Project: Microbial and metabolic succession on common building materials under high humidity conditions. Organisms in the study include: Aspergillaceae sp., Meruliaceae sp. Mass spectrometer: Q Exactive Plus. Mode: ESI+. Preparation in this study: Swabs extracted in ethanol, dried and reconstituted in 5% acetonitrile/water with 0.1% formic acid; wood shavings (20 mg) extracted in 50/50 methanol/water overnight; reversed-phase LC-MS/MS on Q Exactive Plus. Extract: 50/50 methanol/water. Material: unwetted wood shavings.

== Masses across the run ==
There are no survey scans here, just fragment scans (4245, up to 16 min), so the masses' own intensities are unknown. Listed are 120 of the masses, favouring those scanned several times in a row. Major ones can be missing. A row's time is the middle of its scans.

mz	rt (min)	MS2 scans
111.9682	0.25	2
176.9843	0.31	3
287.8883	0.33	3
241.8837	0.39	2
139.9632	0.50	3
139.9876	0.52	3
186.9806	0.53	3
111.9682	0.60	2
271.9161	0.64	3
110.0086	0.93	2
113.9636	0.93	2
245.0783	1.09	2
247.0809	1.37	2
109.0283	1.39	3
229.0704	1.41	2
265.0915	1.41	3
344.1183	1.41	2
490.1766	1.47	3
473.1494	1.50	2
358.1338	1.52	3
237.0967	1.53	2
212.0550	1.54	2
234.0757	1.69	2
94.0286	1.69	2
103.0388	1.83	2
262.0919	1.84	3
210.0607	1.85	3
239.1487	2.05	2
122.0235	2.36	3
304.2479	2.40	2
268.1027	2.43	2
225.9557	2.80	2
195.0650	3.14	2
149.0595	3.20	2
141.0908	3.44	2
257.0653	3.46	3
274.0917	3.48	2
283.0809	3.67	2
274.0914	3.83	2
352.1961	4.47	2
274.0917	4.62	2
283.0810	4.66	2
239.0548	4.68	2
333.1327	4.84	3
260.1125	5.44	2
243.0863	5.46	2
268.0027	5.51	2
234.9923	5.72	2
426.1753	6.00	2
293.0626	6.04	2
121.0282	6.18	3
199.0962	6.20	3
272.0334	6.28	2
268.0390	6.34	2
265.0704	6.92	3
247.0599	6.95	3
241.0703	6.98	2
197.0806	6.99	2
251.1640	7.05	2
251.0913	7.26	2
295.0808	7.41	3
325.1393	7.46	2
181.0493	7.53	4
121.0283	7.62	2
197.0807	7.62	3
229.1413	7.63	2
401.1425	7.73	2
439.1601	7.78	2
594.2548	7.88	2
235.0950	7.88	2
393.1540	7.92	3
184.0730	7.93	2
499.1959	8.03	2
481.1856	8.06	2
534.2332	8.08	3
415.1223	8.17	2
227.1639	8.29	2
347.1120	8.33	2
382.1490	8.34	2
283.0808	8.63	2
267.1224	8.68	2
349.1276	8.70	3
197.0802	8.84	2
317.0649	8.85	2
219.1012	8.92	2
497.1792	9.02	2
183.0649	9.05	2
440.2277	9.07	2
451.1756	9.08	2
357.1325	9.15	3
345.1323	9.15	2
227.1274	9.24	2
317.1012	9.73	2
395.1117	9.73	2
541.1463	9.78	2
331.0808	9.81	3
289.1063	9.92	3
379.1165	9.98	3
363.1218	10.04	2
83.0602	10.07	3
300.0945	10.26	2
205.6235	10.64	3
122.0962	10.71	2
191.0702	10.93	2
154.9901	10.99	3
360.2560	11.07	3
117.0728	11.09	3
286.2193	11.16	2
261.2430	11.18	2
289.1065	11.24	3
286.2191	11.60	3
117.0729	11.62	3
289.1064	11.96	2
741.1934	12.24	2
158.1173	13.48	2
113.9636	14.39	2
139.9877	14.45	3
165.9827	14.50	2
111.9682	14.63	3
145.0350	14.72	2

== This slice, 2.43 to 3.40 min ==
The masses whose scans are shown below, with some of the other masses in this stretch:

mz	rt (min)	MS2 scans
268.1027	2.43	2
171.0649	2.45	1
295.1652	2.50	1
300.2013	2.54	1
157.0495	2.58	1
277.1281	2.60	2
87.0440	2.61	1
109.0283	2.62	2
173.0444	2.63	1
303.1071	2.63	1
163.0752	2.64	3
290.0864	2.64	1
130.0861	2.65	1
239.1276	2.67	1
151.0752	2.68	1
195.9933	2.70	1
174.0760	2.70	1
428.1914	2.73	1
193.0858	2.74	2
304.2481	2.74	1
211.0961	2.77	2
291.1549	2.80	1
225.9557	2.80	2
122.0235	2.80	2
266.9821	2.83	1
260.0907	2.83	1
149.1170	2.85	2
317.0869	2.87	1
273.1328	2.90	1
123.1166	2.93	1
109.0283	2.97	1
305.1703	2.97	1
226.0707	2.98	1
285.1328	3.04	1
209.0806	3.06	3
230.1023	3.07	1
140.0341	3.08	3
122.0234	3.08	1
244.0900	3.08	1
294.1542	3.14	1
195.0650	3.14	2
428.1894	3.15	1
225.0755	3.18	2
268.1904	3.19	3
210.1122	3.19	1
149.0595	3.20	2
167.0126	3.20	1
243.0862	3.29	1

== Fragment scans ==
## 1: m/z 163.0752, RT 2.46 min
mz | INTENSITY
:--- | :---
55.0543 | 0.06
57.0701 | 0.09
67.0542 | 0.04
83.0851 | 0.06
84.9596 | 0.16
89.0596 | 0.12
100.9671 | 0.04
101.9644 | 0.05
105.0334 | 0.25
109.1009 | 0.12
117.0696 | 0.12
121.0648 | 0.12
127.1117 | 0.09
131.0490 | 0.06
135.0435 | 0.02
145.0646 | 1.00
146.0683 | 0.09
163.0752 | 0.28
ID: The ion is C10H11O2+. May be an in-source fragment. Estimated probability 1.00.
Peak assignments:
  163.0752 C10H11O2+ precursor
  145.0646 C10H9O+
  131.0490 C9H7O+
  121.0648 C8H9O+
  117.0696 C9H9+
  105.0334 C7H5O+
  55.0543 C4H7+

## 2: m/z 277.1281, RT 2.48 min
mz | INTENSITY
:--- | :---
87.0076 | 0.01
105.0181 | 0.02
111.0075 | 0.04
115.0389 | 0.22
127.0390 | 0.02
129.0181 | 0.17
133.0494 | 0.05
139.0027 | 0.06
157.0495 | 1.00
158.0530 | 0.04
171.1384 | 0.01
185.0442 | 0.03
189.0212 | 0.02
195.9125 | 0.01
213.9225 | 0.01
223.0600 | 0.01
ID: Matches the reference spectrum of Triethyl citrate. Formula C12H20O7, ion [M+H]+, structure CCOC(=O)CC(O)(CC(=O)OCC)C(=O)OCC.
Peak assignments:
  157.0495 C7H9O4+
  133.0494 C5H9O4+
  129.0181 C5H5O4+
  115.0389 C5H7O3+
  111.0075 C5H3O3+
  105.0181 C3H5O4+
  87.0076 C3H3O3+

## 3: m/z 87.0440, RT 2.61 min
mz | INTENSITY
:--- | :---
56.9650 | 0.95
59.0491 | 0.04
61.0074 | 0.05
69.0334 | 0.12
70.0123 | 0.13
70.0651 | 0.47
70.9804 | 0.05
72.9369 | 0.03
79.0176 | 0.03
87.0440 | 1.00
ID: Losses from the precursor: H2O to 69.0334.

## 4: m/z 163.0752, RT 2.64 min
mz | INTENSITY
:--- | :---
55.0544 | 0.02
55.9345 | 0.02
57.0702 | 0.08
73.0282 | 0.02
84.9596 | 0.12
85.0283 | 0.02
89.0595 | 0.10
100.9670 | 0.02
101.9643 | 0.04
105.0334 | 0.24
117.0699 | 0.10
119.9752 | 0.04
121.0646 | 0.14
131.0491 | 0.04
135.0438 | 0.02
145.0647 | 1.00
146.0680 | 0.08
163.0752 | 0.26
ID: The ion is C10H11O2+. May be an in-source fragment. Estimated probability 1.00.
Peak assignments:
  163.0752 C10H11O2+ precursor
  145.0647 C10H9O+
  121.0646 C8H9O+
  117.0699 C9H9+
  105.0334 C7H5O+

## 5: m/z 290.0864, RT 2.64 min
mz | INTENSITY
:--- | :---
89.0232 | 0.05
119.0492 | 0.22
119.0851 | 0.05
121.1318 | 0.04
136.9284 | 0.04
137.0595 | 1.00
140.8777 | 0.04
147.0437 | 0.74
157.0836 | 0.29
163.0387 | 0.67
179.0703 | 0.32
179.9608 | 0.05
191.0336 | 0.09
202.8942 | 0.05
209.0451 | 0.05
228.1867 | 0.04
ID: C11H16NO8+; most likely C11H12O8 as [M+NH4]+. No structure assigned. Estimated probability 0.73.
Peak assignments:
  209.0451 C10H9O5+
  191.0336 C10H7O4+
  179.0703 C10H11O3+
  163.0387 C9H7O3+
  147.0437 C9H7O2+
  137.0595 C8H9O2+
  119.0851 C9H11+
  119.0492 C8H7O+
  89.0232 C3H5O3+

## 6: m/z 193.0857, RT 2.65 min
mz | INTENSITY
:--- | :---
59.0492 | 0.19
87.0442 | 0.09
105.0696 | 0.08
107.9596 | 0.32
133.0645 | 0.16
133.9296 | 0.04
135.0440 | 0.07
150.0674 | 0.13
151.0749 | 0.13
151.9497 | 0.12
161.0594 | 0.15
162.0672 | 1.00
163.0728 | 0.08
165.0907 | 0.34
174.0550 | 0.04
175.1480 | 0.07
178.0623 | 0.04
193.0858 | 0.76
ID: The ion is C11H13O3+. Estimated probability 1.00.
Peak assignments:
  193.0858 C11H13O3+ precursor
  165.0907 C10H13O2+
  162.0672 C10H10O2+•
  161.0594 C10H9O2+
  151.0749 C9H11O2+
  150.0674 C9H10O2+•
  135.0440 C8H7O2+
  133.0645 C9H9O+
  105.0696 C8H9+
  87.0442 C4H7O2+
  59.0492 C3H7O+

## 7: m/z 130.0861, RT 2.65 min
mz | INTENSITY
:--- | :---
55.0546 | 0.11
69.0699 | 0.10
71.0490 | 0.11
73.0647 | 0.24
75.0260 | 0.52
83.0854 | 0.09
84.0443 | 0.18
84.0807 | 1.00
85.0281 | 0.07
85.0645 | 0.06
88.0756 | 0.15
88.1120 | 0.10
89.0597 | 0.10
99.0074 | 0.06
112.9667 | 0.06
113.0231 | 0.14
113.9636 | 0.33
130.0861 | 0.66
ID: C6H12NO2+; most likely C6H11NO2 as [M+H]+. No structure assigned. Estimated probability 0.97.
Peak assignments:
  130.0861 C6H12NO2+ precursor
  89.0597 C4H9O2+
  88.0756 C4H10NO+
  85.0645 C5H9O+
  85.0281 C4H5O2+
  84.0807 C5H10N+
  84.0443 C4H6NO+
  73.0647 C4H9O+
  71.0490 C4H7O+
  69.0699 C5H9+
  55.0546 C4H7+

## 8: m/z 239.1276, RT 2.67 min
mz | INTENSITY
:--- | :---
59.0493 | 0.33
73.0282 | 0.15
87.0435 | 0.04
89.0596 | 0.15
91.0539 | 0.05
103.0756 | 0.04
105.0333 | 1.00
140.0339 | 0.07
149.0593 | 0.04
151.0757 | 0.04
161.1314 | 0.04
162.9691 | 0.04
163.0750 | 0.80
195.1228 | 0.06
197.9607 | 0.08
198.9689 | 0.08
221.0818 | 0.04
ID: C13H19O4+; most likely C13H18O4 as [M+H]+. No structure assigned. Estimated probability 0.96.
Peak assignments:
  163.0750 C10H11O2+
  151.0757 C9H11O2+
  149.0593 C9H9O2+
  105.0333 C7H5O+
  91.0539 C7H7+
  89.0596 C4H9O2+
  73.0282 C3H5O2+
  59.0493 C3H7O+
Ranked candidates for C13H18O4 [M+H]+:
  0.14 2-[2-(2-methoxyethoxy)ethoxy]-1-phenylethanone, COCCOCCOCC(=O)c1ccccc1
  0.09 1-(2-hydroxypropoxy)propan-2-yl benzoate, CC(O)COCC(C)OC(=O)c1ccccc1
  0.77 not listed

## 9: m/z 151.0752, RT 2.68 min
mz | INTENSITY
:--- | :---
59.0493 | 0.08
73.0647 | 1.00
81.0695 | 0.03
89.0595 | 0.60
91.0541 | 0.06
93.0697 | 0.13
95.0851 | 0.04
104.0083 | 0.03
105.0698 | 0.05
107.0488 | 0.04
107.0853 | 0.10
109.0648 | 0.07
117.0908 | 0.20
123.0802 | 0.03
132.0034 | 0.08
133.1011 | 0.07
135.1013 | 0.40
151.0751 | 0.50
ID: The ion is C9H11O2+.

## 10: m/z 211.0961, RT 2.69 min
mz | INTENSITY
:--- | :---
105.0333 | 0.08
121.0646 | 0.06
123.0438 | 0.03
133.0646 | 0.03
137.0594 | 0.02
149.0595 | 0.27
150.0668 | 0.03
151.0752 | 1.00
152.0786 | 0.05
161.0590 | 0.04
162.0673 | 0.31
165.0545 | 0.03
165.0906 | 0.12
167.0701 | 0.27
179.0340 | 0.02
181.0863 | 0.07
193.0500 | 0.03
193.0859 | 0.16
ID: C11H15O4+; most likely C11H14O4 as [M+H]+. No structure assigned. Estimated probability 0.84.
Peak assignments:
  193.0859 C11H13O3+
  181.0863 C10H13O3+
  167.0701 C9H11O3+
  165.0906 C10H13O2+
  162.0673 C10H10O2+•
  151.0752 C9H11O2+
  149.0595 C9H9O2+
  121.0646 C8H9O+
  105.0333 C7H5O+
Ranked candidates:
  0.07 1-(3,4-dimethoxyphenyl)propane-1,2,3-triol, COc1ccc(C(O)C(O)CO)cc1OC as [M+H-H2O]+
  0.07 COc1ccc(C2OC2CO)cc1OC as [M+H]+ (in silico)
  0.04 COc1ccc(CCC(=O)O)cc1OC as [M+H]+
  0.82 not listed

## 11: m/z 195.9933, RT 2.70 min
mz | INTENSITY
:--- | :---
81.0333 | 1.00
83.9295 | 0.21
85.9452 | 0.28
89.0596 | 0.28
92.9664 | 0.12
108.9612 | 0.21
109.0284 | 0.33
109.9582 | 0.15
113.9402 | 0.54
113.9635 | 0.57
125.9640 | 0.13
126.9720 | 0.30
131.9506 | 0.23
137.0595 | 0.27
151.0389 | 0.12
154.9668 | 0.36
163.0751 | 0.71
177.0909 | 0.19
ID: Unknown.

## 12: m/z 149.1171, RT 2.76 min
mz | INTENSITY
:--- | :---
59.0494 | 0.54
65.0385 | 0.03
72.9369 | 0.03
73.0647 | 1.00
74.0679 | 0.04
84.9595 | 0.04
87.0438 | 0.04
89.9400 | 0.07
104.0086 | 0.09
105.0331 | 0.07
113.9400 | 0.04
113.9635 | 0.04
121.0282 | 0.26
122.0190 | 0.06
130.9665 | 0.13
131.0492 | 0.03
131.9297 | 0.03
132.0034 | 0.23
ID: C7H17O3+; most likely C7H16O3 as [M+H]+. No structure assigned. Estimated probability 0.98.
Peak assignments:
  87.0438 C4H7O2+
  73.0647 C4H9O+
  59.0494 C3H7O+

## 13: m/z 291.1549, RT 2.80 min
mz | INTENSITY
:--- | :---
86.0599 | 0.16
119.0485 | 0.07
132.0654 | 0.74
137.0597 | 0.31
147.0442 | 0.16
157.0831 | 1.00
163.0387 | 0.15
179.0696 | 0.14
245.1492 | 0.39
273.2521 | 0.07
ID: Losses from the precursor: CH2O2 to 245.1492. Fragments with one fitting formula: 132.0654 C5H10NO3+, 86.0599 C4H8NO+.

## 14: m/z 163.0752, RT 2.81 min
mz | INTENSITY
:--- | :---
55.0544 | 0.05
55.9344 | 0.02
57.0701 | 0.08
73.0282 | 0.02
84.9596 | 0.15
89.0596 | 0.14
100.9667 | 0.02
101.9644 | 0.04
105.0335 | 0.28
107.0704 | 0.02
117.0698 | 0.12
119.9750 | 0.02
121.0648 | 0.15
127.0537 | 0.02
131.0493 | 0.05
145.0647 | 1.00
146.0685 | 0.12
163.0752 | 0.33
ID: The ion is C10H11O2+. Estimated probability 1.00.
Peak assignments:
  163.0752 C10H11O2+ precursor
  145.0647 C10H9O+
  131.0493 C9H7O+
  121.0648 C8H9O+
  117.0698 C9H9+
  105.0335 C7H5O+
  55.0544 C4H7+

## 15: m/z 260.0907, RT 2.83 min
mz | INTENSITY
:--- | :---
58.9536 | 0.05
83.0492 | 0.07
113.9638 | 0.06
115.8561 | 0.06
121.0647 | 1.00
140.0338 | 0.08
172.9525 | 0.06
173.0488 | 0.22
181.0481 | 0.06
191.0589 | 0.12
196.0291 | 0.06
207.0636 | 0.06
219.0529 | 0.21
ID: Best ion formula, uncertain: C14H14NO4+. Estimated probability 0.63.
Peak assignments:
  219.0529 C11H9NO4+•
  207.0636 C11H11O4+
  181.0481 C9H9O4+
  140.0338 C6H6NO3+
  121.0647 C8H9O+
  83.0492 C5H7O+
Ranked candidates for C14H13NO4 [M+H]+:
  0.27 1-methoxy-4-[(4-nitrophenoxy)methyl]benzene, COc1ccc(COc2ccc([N+](=O)[O-])cc2)cc1
  0.73 not listed

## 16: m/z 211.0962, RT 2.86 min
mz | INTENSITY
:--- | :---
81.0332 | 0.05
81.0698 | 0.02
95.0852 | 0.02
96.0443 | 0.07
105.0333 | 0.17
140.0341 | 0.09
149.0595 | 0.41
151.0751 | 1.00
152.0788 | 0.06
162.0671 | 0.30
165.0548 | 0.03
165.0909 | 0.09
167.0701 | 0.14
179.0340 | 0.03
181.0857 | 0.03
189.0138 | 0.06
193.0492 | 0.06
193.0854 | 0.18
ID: C11H15O4+; most likely C11H14O4 as [M+H]+. No structure assigned. Estimated probability 1.00.
Peak assignments:
  193.0854 C11H13O3+
  167.0701 C9H11O3+
  165.0909 C10H13O2+
  162.0671 C10H10O2+•
  151.0751 C9H11O2+
  149.0595 C9H9O2+
  105.0333 C7H5O+
  81.0332 C5H5O+
Ranked candidates for C11H14O4 [M+H]+:
  0.49 COc1ccc(CCC(=O)O)cc1OC
  0.03 COc1ccc(C2OC2CO)cc1OC (in silico)
  0.48 not listed

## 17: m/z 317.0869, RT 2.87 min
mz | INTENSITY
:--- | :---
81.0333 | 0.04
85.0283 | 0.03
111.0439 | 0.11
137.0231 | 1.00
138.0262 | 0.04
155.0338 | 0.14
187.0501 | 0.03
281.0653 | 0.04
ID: C13H17O9+; most likely C13H16O9 as [M+H]+. No structure assigned. Estimated probability 0.98.
Peak assignments:
  155.0338 C7H7O4+
  137.0231 C7H5O3+
  111.0439 C6H7O2+

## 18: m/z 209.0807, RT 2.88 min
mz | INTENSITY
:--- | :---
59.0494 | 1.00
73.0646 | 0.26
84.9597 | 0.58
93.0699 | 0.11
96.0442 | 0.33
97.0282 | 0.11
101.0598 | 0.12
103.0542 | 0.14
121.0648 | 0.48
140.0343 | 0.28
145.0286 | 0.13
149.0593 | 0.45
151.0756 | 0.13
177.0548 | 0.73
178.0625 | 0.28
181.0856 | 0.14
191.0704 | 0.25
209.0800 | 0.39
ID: The ion is C11H13O4+. Estimated probability 1.00.
Peak assignments:
  209.0800 C11H13O4+ precursor
  191.0704 C11H11O3+
  181.0856 C10H13O3+
  178.0625 C10H10O3+•
  177.0548 C10H9O3+
  151.0756 C9H11O2+
  149.0593 C9H9O2+
  145.0286 C9H5O2+
  121.0648 C8H9O+
  103.0542 C8H7+
  101.0598 C5H9O2+
  97.0282 C5H5O2+
  93.0699 C7H9+
  73.0646 C4H9O+
  59.0494 C3H7O+
Ranked candidates for C11H12O4 [M+H]+:
  0.19 Sinapaldehyde, COc1cc(C=CC=O)cc(OC)c1O
  0.06 Methyl ferulate, COC(=O)C=Cc1ccc(O)c(OC)c1
  0.75 not listed

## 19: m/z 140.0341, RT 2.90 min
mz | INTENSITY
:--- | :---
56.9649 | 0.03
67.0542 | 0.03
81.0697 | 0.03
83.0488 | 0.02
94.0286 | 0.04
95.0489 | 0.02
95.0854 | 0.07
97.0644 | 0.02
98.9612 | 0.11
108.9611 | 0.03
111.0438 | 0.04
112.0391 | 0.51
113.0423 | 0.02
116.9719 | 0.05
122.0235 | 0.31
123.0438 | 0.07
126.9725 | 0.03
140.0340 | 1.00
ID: C6H6NO3+; most likely C6H5NO3 as [M+H]+. No structure assigned. Estimated probability 0.98.
Peak assignments:
  140.0340 C6H6NO3+ precursor
  122.0235 C6H4NO2+
  112.0391 C5H6NO2+
  94.0286 C5H4NO+
Ranked candidates for C6H5NO3 [M+H]+:
  0.16 5-Hydroxypicolinic acid, O=C(O)c1ccc(O)cn1
  0.03 2-oxo-3H-pyridine-6-carboxylic acid, O=C1CC=CC(C(=O)O)=N1
  0.81 not listed

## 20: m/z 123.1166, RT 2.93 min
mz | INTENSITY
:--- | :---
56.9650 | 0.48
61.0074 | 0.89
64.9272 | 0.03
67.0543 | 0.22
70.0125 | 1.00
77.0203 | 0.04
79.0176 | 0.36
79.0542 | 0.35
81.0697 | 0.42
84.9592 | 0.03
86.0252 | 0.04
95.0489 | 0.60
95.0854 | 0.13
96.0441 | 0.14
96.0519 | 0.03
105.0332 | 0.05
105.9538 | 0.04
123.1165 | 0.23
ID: Best ion formula, uncertain: C9H15+. The call may need more than this one scan.

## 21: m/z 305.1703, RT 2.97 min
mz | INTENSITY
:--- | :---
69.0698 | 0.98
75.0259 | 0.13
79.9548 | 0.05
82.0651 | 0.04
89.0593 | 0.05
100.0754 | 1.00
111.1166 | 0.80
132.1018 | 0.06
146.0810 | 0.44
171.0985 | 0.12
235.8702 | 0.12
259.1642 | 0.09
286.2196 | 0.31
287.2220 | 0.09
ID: Best ion formula, uncertain: C13H25N2O6+. Estimated probability 0.51.
Peak assignments:
  259.1642 C12H23N2O4+
  146.0810 C6H12NO3+
  132.1018 C6H14NO2+
  111.1166 C8H15+
  100.0754 C5H10NO+
  89.0593 C4H9O2+
  82.0651 C5H8N+
  69.0698 C5H9+

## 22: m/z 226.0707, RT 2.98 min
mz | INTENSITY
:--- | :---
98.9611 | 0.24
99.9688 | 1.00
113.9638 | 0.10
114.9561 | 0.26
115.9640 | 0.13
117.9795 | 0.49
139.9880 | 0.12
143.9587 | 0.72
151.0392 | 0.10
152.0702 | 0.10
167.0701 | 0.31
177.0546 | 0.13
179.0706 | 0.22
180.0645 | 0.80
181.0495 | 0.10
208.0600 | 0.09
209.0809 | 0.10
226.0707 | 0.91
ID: Best ion formula, uncertain: C10H12NO5+. Much of the strong signal is not assigned to this ion.

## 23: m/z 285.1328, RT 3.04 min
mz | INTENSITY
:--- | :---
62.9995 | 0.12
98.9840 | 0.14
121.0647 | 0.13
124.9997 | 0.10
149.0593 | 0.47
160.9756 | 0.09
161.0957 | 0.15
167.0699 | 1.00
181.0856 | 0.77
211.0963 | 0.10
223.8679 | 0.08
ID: C14H21O6+; most likely C14H20O6 as [M+H]+. No structure assigned. Estimated probability 0.92.
Peak assignments:
  211.0963 C11H15O4+
  181.0856 C10H13O3+
  167.0699 C9H11O3+
  161.0957 C11H13O+
  149.0593 C9H9O2+
  121.0647 C8H9O+

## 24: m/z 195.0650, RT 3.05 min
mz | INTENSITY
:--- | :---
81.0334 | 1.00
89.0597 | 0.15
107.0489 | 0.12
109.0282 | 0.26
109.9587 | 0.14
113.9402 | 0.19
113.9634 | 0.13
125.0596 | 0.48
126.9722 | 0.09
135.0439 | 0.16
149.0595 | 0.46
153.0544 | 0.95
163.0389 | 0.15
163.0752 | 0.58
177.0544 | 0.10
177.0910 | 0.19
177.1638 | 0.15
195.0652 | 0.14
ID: The ion is C10H11O4+. Estimated probability 1.00.
Peak assignments:
  195.0652 C10H11O4+ precursor
  177.0544 C10H9O3+
  163.0389 C9H7O3+
  153.0544 C8H9O3+
  149.0595 C9H9O2+
  135.0439 C8H7O2+
  125.0596 C7H9O2+
  109.0282 C6H5O2+
  107.0489 C7H7O+
  81.0334 C5H5O+

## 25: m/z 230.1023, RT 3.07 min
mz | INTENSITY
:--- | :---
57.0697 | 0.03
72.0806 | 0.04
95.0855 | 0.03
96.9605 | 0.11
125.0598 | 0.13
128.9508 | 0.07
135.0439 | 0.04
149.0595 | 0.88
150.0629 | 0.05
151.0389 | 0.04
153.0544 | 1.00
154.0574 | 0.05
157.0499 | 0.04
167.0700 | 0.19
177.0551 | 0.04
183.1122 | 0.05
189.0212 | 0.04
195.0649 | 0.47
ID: C10H16NO5+; most likely C10H12O5 as [M+NH4]+. No structure assigned. Estimated probability 0.97.
Peak assignments:
  195.0649 C10H11O4+
  177.0551 C10H9O3+
  167.0700 C9H11O3+
  153.0544 C8H9O3+
  151.0389 C8H7O3+
  149.0595 C9H9O2+
  125.0598 C7H9O2+

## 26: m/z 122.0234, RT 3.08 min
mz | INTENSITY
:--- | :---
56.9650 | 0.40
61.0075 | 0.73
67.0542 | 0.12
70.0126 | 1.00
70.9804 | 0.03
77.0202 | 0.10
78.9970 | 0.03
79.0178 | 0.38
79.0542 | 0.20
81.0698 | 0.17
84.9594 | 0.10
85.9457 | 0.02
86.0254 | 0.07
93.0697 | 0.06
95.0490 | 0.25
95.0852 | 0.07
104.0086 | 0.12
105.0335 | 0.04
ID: The ion is C6H4NO2+. Much of the strong signal is not assigned to this ion.

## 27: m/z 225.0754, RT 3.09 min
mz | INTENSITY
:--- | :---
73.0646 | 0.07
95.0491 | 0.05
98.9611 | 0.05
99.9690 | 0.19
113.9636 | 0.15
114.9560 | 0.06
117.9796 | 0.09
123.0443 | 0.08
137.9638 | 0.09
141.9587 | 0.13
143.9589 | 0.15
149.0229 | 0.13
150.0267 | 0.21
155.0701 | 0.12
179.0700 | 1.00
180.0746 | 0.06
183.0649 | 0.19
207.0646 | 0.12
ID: C11H13O5+; most likely C11H12O5 as [M+H]+. No structure assigned. Estimated probability 0.95.
Peak assignments:
  207.0646 C11H11O4+
  183.0649 C9H11O4+
  179.0700 C10H11O3+
  155.0701 C8H11O3+
  149.0229 C8H5O3+
  123.0443 C7H7O2+
  95.0491 C6H7O+
  73.0646 C4H9O+

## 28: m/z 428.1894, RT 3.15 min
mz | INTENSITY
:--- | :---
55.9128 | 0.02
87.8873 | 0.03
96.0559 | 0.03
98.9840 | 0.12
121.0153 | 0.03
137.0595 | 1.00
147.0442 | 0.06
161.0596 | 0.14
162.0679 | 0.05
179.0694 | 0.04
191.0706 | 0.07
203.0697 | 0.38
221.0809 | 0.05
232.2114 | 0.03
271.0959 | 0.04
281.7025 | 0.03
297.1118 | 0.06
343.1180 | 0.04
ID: C20H30NO9+; most likely C20H26O9 as [M+NH4]+. No structure assigned. Estimated probability 0.97.
Peak assignments:
  297.1118 C18H17O4+
  221.0809 C12H13O4+
  203.0697 C12H11O3+
  191.0706 C11H11O3+
  161.0596 C10H9O2+
  147.0442 C9H7O2+
  137.0595 C8H9O2+
Ranked candidates for C20H26O9 [M+NH4]+:
  0.49 COc1cc(C(O)C(CO)Oc2ccc(C(O)C(O)CO)cc2OC)ccc1O
  0.51 not listed

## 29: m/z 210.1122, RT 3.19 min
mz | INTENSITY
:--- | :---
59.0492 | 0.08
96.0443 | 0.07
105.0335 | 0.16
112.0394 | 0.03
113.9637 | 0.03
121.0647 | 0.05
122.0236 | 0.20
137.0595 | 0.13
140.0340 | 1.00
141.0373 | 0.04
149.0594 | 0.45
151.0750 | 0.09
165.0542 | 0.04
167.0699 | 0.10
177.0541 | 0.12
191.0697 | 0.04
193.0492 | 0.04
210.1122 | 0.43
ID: C11H16NO3+; most likely C11H15NO3 as [M+H]+. No structure assigned. Estimated probability 0.92.
Peak assignments:
  210.1122 C11H16NO3+ precursor
  167.0699 C9H11O3+
  165.0542 C9H9O3+
  151.0750 C9H11O2+
  149.0594 C9H9O2+
  140.0340 C6H6NO3+
  137.0595 C8H9O2+
  122.0236 C6H4NO2+
  121.0647 C8H9O+
  105.0335 C7H5O+
  96.0443 C5H6NO+
  59.0492 C3H7O+
Ranked candidates for C11H15NO3 [M+H]+:
  0.19 CC(C)CCOC(=O)c1cccnc1O (in silico)
  0.03 pentyl 2-oxo-1H-pyridine-3-carboxylate, CCCCCOC(=O)c1ccc[nH]c1=O
  0.78 not listed

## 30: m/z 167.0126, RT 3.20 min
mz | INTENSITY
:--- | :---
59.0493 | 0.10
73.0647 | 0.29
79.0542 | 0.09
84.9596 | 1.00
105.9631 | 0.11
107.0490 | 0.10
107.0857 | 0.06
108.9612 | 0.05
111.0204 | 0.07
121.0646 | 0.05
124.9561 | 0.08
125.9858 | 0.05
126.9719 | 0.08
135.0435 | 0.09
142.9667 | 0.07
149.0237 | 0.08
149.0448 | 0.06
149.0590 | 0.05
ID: Fragments with one fitting formula: 59.0493 C3H7O+.

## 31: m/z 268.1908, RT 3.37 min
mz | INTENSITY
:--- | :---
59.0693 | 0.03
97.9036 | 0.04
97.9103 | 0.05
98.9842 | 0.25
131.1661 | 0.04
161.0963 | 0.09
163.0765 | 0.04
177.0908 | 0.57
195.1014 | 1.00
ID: The ion is C15H26NO3+. Estimated probability 0.99.
Peak assignments:
  195.1014 C11H15O3+

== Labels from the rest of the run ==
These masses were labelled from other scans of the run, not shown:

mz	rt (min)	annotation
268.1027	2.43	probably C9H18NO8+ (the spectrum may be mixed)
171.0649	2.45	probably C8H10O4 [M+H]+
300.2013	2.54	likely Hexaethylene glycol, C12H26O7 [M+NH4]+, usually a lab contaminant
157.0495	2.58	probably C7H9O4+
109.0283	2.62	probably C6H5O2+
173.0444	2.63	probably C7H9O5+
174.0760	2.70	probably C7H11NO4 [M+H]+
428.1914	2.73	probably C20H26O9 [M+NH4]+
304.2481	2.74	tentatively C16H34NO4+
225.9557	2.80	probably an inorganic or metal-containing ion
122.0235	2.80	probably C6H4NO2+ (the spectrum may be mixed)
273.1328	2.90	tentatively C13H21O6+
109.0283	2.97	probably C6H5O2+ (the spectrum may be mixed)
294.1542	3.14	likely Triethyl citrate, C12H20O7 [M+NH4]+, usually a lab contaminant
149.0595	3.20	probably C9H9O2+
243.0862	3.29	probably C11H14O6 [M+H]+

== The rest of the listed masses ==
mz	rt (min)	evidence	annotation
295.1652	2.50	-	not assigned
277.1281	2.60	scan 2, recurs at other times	putatively Triethyl citrate, C12H20O7 [M+H]+, usually a lab contaminant (perhaps background, or a peak's tail)
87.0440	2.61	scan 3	not assigned
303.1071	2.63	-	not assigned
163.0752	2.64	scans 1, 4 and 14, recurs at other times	C10H11O2+ (perhaps background, or a peak's tail)
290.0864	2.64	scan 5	probably C11H12O8 [M+NH4]+
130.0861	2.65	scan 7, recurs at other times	probably C6H11NO2 [M+H]+ (perhaps background, or a peak's tail)
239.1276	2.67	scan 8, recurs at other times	probably C13H18O4 [M+H]+ (perhaps background, or a peak's tail)
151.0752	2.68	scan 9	probably C9H11O2+
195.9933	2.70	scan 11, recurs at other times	not assigned (perhaps background, or a peak's tail)
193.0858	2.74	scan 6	C11H13O3+
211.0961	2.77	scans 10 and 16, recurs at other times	probably C11H14O4 [M+H]+ (perhaps background, or a peak's tail)
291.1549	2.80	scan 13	not assigned
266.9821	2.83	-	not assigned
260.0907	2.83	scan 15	tentatively C14H14NO4+
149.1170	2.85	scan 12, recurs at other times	probably C7H16O3 [M+H]+ (perhaps background, or a peak's tail)
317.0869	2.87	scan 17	probably C13H16O9 [M+H]+
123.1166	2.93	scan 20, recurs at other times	tentatively C9H15+ (perhaps background, or a peak's tail)
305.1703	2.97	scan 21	tentatively C13H25N2O6+
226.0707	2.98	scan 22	tentatively C10H12NO5+ (the spectrum may be mixed)
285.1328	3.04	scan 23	probably C14H20O6 [M+H]+
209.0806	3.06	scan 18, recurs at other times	C11H13O4+ (perhaps background, or a peak's tail)
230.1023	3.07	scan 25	probably C10H12O5 [M+NH4]+
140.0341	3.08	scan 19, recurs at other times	probably C6H5NO3 [M+H]+ (perhaps background, or a peak's tail)
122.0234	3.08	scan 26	probably C6H4NO2+ (the spectrum may be mixed)
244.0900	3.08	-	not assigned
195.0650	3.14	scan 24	C10H11O4+
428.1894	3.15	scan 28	probably C20H26O9 [M+NH4]+
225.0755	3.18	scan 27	probably C11H12O5 [M+H]+
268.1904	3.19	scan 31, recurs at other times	C15H26NO3+ (perhaps background, or a peak's tail)
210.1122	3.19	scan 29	probably C11H15NO3 [M+H]+
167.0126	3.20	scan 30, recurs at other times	not assigned (perhaps background, or a peak's tail)